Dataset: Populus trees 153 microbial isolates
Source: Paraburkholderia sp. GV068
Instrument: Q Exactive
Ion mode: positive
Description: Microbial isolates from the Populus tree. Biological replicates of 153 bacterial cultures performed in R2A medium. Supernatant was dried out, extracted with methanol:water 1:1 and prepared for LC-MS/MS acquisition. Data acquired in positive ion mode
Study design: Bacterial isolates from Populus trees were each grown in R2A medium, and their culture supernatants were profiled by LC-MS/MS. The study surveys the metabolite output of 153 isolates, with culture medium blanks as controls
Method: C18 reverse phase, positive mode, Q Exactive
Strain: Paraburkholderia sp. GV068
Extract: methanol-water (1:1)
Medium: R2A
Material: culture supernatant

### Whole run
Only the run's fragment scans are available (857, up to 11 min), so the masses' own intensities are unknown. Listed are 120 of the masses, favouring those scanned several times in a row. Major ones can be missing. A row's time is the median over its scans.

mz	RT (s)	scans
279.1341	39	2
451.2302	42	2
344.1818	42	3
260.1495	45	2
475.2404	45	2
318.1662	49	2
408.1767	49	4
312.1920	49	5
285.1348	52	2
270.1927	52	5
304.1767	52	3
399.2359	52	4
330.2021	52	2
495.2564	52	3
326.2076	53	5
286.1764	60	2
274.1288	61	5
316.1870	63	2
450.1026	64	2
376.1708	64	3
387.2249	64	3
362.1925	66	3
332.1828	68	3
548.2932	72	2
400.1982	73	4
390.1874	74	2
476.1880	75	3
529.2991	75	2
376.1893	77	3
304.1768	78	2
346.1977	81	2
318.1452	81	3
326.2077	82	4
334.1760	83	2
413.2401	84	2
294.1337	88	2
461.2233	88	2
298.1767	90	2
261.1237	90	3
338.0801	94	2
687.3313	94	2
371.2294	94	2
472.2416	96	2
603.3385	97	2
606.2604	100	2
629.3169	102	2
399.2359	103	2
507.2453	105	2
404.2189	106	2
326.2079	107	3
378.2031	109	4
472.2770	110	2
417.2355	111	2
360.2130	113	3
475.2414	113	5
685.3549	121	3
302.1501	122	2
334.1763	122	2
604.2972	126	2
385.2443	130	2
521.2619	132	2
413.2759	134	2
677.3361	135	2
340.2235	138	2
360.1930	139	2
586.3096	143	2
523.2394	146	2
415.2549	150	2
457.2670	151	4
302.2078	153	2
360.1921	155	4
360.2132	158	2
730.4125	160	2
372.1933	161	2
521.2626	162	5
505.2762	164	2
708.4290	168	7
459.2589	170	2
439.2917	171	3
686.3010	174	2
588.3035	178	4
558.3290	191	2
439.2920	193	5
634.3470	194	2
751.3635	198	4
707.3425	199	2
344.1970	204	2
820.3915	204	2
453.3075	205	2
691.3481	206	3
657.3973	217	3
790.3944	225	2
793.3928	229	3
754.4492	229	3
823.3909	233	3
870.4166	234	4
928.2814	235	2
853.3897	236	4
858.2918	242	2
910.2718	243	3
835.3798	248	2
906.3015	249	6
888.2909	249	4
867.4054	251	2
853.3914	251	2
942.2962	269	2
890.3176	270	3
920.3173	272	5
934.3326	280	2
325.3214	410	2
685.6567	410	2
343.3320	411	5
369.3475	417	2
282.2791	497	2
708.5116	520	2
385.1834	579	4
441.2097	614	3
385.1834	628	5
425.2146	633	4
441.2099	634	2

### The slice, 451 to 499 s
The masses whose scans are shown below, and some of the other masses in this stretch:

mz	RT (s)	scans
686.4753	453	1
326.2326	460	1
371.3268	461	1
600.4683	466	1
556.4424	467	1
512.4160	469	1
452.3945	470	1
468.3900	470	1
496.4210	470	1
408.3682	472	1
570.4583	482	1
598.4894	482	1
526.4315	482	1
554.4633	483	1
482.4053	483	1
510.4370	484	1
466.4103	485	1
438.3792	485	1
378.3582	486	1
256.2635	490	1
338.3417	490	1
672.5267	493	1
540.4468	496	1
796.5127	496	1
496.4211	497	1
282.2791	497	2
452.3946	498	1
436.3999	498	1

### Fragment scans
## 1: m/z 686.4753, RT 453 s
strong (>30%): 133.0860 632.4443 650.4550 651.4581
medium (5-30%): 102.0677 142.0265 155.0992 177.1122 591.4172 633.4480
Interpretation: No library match. Ranked ion formulas (unconfirmed): C35H70NNaO8P+, score 0.16. Precursor loses 2 H2O to 650.4550, 3 H2O to 632.4443. Small ions: 133.0860 C6H13O3+. Commonly read as 133.0860 (polyethylene glycol unit), though other structures fit.

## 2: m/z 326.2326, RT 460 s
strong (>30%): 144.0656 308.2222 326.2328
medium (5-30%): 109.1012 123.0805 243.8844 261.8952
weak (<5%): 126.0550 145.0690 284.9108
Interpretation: The ion is C18H32NO4+. Confidence 0.99.
Peak assignments:
  109.1012: C8H13+
  123.0805: C8H11O+
  144.0656: C6H10NO3+ (C12H22O lost)
  308.2222: C18H30NO3+ (H2O lost)
  326.2328: C18H32NO4+ (precursor)

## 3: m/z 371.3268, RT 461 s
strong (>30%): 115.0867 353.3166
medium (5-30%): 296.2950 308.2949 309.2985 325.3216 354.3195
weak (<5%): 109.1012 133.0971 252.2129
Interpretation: The ion is C21H43N2O3+. Confidence 1.00.
Peak assignments:
  109.1012: C8H13+
  115.0867: C5H11N2O+
  133.0971: C5H13N2O2+
  296.2950: C19H38NO+ (C2H5NO2 lost)
  308.2949: C20H38NO+ (CH5NO2 lost)
  325.3216: C20H41N2O+ (CH2O2 lost)
  353.3166: C21H41N2O2+ (H2O lost)

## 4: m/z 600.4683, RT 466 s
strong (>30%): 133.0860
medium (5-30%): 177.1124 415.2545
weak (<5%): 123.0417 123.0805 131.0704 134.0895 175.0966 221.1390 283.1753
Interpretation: Likely Polidocanol, CCCCCCCCCCCCOCCOCCOCCOCCOCCOCCOCCOCCOCCO or a close isomer (C30H62O10, [M+NH4]+). Confidence 0.76. Likely class: Organooxygen compounds.
Peak assignments:
  133.0860: C6H13O3+
  177.1124: C8H17O4+
  221.1390: C10H21O5+
  415.2545: C18H39O10+ (C12H27N lost)

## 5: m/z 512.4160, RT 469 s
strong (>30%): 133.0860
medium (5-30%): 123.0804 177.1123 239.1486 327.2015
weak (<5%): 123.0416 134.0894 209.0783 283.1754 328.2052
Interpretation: Likely formula C26H54O8 ([M+NH4]+, ion C26H58NO8+). Confidence 0.94. Likely class: Organooxygen compounds.
Candidates for C26H54O8 [M+NH4]+, with the chance of each:
  Dodecylheptaglycol, CCCCCCCCCCCCOCCOCCOCCOCCOCCOCCOCCO: 38%
  CCCCCCCCCCC(C)OCCOCCOCCOCCOCCOCCOCCO (in silico): 4%
  CCCCCCCC(CCCC)OCCOCCOCCOCCOCCOCCOCCO: 4%
  none of these: 54%
Peak assignments:
  123.0804: C8H11O+
  133.0860: C6H13O3+
  177.1123: C8H17O4+
  239.1486: C10H23O6+
  283.1754: C12H27O7+
  327.2015: C14H31O8+ (C12H27N lost)

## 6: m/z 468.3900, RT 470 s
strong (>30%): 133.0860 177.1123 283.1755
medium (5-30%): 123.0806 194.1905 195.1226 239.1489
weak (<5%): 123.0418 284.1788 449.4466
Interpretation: Likely formula C24H50O7 ([M+NH4]+, ion C24H54NO7+). Confidence 0.94. Likely class: Organooxygen compounds.
Peak assignments:
  123.0806: C8H11O+
  194.1905: C13H24N+
  195.1226: C8H19O5+
  239.1489: C10H23O6+
  283.1755: C12H27O7+ (C12H27N lost)

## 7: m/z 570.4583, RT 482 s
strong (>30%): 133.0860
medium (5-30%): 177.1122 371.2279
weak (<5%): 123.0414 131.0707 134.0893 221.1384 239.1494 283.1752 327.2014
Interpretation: Likely formula C29H60O9 ([M+NH4]+, ion C29H64NO9+). Confidence 0.92. Likely class: Organooxygen compounds.
Candidates for C29H60O9 [M+NH4]+, with the chance of each:
  CCCCCCCCCCCC(C)OCCOCCOCCOCCOCCOCCOCCOCCO: 27%
  CCCCCCCCCCCCCOCCOCCOCCOCCOCCOCCOCCOCCO: 18%
  none of these: 55%
Peak assignments:
  133.0860: C6H13O3+
  177.1122: C8H17O4+
  283.1752: C12H27O7+
  371.2279: C16H35O9+ (C13H29N lost)

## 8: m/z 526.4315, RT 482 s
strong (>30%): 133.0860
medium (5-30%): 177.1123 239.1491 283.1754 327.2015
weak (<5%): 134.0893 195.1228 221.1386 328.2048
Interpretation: Likely formula C27H56O8 ([M+NH4]+, ion C27H60NO8+). Confidence 0.98. Likely class: Organooxygen compounds.
Candidates for C27H56O8 [M+NH4]+, with the chance of each:
  CCCCCCCCCCCCCOCCOCCOCCOCCOCCOCCOCCO: 17%
  CCCCCCCCCCCC(C)OCCOCCOCCOCCOCCOCCOCCO (in silico): 9%
  none of these: 74%
Peak assignments:
  239.1491: C10H23O6+
  283.1754: C12H27O7+
  327.2015: C14H31O8+ (C13H29N lost)

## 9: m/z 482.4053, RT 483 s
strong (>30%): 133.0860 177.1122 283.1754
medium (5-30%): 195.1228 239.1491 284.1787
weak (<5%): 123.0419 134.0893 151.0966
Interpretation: Likely formula C25H52O7 ([M+NH4]+, ion C25H56NO7+). Confidence 0.90. Likely class: Organooxygen compounds.
Candidates for C25H52O7 [M+NH4]+, with the chance of each:
  CCCCCCCCCCCCCOCCOCCOCCOCCOCCOCCO: 24%
  CCCCCCCCCCCC(C)OCCOCCOCCOCCOCCOCCO (in silico): 8%
  none of these: 68%
Peak assignments:
  195.1228: C8H19O5+
  239.1491: C10H23O6+
  283.1754: C12H27O7+ (C13H29N lost)

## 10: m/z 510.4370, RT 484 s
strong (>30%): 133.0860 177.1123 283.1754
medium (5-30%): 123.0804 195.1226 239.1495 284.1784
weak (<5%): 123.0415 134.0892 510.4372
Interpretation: Likely formula C27H56O7 ([M+NH4]+, ion C27H60NO7+). Confidence 0.91.
Candidates for C27H56O7 [M+NH4]+, with the chance of each:
  CCCCCCCCCCCCCCCOCCOCCOCCOCCOCCOCCO: 33%
  CCCCCCCCCCCCCC(C)OCCOCCOCCOCCOCCOCCO (in silico): 6%
  none of these: 61%
Peak assignments:
  123.0804: C8H11O+
  195.1226: C8H19O5+
  239.1495: C10H23O6+
  283.1754: C12H27O7+
  510.4372: C27H60NO7+ (precursor)

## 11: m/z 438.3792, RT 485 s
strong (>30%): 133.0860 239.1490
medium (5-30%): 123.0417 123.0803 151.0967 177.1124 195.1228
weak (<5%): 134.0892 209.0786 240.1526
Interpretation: Likely formula C23H48O6 ([M+NH4]+, ion C23H52NO6+). Confidence 0.92. Likely class: Organooxygen compounds.
Candidates for C23H48O6 [M+NH4]+, with the chance of each:
  2-[2-[2-[2-(2-tridecoxyethoxy)ethoxy]ethoxy]ethoxy]ethanol, CCCCCCCCCCCCCOCCOCCOCCOCCOCCO: 13%
  CCCCCCCCCCCC(C)OCCOCCOCCOCCOCCO (in silico): 12%
  none of these: 75%
Peak assignments:
  123.0803: C8H11O+
  151.0967: C6H15O4+
  195.1228: C8H19O5+
  239.1490: C10H23O6+ (C13H29N lost)

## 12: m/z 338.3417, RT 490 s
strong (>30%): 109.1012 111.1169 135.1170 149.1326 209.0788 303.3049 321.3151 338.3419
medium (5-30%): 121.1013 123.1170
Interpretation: [M+H]+ of C22H43NO. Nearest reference: FA 22:1 amide; the fit is partial. Double-bond position and branching are not determined. Compound class: fatty acid amide.
Peak assignments:
  109.1012: C8H13+
  111.1169: C8H15+
  121.1013: C9H13+
  123.1170: C9H15+
  135.1170: C10H15+
  149.1326: C11H17+
  303.3049: C22H39+ (H2O + NH3 lost)
  321.3151: C22H41O+ (NH3 lost)
  338.3419: C22H44NO+ (precursor)

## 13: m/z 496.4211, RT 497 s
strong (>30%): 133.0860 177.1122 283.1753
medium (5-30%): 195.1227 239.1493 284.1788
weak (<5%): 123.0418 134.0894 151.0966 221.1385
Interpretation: Likely formula C26H54O7 ([M+NH4]+, ion C26H58NO7+). Confidence 0.94. Likely class: Organooxygen compounds.
Candidates for C26H54O7 [M+NH4]+, with the chance of each:
  3,6,9,12,15,18-Hexaoxadotriacontan-1-ol, CCCCCCCCCCCCCCOCCOCCOCCOCCOCCOCCO: 43%
  CCCCCCCCCCCCC(C)OCCOCCOCCOCCOCCOCCO (in silico): 7%
  none of these: 50%
Peak assignments:
  195.1227: C8H19O5+
  239.1493: C10H23O6+
  283.1753: C12H27O7+

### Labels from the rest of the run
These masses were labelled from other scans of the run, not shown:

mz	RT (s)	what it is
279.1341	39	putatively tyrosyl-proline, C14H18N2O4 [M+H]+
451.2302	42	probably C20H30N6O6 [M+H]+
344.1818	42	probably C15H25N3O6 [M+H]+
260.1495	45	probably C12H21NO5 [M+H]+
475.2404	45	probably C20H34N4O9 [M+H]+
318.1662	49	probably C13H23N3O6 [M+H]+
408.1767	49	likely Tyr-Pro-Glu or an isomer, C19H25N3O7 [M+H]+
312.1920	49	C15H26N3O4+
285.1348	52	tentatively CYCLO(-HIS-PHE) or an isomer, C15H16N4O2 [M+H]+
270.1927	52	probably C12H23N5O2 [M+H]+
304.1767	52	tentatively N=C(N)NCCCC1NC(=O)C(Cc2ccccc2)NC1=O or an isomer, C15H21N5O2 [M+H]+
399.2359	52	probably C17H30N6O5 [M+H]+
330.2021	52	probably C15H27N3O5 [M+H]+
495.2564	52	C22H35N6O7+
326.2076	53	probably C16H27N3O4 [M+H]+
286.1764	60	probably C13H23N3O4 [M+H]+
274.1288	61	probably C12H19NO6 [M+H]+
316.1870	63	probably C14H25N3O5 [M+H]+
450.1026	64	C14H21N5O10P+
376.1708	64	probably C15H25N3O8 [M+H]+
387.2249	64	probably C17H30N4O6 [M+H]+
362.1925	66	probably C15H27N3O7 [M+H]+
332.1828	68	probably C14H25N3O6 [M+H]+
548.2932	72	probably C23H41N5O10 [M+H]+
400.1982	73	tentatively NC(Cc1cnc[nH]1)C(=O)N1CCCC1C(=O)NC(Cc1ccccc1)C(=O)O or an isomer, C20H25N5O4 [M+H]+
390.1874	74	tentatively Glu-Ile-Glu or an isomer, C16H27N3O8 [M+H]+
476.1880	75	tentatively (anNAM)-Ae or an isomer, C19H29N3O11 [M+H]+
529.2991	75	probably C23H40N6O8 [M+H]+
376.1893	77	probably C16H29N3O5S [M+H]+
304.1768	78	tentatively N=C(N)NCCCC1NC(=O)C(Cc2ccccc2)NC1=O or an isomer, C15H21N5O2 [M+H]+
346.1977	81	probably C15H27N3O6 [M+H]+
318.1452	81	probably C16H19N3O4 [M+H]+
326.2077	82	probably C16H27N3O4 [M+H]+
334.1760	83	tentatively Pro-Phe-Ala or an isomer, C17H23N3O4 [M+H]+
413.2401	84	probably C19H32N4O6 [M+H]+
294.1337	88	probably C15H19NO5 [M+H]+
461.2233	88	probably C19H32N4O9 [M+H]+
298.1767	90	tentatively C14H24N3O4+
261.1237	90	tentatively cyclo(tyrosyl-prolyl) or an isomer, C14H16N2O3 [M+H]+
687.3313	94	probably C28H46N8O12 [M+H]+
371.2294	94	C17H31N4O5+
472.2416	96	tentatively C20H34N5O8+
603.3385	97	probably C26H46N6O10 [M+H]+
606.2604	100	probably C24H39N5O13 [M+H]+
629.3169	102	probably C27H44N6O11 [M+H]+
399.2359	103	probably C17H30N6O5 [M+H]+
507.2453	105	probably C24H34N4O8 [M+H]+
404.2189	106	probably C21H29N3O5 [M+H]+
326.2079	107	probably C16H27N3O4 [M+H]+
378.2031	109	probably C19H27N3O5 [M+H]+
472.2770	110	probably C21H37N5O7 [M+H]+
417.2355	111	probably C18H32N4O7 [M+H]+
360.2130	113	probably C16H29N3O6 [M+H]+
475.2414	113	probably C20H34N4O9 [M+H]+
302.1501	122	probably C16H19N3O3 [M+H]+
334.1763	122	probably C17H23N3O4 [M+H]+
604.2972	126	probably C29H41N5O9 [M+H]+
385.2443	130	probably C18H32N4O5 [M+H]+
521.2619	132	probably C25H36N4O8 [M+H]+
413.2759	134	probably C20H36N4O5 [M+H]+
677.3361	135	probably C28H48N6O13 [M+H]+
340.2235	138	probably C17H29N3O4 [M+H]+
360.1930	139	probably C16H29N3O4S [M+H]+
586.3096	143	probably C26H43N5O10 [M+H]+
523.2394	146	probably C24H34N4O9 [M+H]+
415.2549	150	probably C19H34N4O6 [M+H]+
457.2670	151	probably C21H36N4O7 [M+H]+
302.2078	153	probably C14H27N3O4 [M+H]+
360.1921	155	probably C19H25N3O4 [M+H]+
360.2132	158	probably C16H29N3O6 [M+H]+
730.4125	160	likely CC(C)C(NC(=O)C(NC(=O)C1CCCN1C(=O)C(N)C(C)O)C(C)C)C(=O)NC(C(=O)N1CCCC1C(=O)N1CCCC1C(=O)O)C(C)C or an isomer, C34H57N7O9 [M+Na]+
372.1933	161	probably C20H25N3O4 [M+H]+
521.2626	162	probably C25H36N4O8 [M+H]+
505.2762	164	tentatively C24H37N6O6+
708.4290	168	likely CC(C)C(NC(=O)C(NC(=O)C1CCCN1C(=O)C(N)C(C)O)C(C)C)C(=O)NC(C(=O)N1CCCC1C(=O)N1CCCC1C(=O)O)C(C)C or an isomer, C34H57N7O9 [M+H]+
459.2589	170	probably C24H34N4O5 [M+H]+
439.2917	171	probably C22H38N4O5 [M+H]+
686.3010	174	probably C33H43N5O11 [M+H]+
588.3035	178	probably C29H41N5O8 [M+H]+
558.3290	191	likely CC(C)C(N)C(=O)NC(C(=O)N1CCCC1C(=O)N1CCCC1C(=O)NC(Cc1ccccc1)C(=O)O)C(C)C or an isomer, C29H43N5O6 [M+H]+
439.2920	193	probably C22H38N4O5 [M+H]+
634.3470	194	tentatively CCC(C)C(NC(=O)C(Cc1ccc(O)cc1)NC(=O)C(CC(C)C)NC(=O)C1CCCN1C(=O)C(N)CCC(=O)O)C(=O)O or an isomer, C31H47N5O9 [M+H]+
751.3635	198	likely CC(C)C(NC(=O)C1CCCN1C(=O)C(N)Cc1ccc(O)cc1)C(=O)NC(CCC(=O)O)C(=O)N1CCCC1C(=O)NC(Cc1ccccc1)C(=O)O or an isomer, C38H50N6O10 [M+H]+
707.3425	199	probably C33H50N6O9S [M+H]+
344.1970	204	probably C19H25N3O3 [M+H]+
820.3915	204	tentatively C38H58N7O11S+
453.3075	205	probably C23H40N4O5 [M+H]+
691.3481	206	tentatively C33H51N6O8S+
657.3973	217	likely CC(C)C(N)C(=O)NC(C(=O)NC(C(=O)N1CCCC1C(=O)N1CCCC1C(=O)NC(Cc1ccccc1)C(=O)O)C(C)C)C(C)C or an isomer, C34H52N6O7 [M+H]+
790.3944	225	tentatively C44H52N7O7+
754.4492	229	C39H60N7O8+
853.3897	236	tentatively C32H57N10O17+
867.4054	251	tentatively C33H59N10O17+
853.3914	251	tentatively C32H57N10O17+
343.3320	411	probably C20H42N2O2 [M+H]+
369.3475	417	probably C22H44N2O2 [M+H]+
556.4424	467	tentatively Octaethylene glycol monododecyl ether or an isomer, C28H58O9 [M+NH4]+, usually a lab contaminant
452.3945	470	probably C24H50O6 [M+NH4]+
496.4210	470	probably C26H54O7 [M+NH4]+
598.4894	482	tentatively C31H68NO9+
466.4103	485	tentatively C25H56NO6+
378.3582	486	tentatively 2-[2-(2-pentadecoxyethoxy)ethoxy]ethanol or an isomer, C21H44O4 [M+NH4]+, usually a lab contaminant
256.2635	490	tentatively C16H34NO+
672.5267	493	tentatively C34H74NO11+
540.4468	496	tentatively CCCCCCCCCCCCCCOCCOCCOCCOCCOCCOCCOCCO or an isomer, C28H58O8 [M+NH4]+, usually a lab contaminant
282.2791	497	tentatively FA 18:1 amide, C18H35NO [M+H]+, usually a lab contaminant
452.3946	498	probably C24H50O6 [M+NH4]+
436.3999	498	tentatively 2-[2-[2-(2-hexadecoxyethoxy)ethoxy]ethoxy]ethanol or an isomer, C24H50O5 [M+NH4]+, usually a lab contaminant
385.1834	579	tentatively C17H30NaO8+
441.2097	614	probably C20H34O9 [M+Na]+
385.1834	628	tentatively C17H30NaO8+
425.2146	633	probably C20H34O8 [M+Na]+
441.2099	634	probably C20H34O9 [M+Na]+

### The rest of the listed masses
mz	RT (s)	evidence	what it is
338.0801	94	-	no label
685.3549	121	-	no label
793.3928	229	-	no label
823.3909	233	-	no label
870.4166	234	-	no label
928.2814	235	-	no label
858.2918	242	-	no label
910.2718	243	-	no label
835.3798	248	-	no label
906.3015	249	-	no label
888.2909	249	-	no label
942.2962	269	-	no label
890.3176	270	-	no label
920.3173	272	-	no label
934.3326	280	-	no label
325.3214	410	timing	probably [M+H-H2O]+ of the molecule that gives 343.3320 (C20H42N2O2)
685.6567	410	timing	probably [2M+H]+ of the molecule that gives 343.3320 (C20H42N2O2)
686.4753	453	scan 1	no label
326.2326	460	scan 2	C18H32NO4+
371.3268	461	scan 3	C21H43N2O3+
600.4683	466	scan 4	likely Polidocanol or an isomer, C30H62O10 [M+NH4]+, usually a lab contaminant
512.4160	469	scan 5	probably C26H54O8 [M+NH4]+
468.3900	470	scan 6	probably C24H50O7 [M+NH4]+
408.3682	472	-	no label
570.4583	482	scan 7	probably C29H60O9 [M+NH4]+
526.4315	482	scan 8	probably C27H56O8 [M+NH4]+
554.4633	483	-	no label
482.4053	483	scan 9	probably C25H52O7 [M+NH4]+
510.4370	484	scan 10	probably C27H56O7 [M+NH4]+
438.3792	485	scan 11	probably C23H48O6 [M+NH4]+
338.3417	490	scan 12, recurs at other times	tentatively FA 22:1 amide or an isomer, C22H43NO [M+H]+, usually a lab contaminant (perhaps background, or a peak's tail)
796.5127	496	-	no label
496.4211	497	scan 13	probably C26H54O7 [M+NH4]+
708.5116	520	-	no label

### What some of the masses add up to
- At 411 s, 3 masses probably come from one molecule, C20H42N2O2: 343.3320 [M+H]+, 325.3214 [M+H-H2O]+ and 685.6567 [2M+H]+.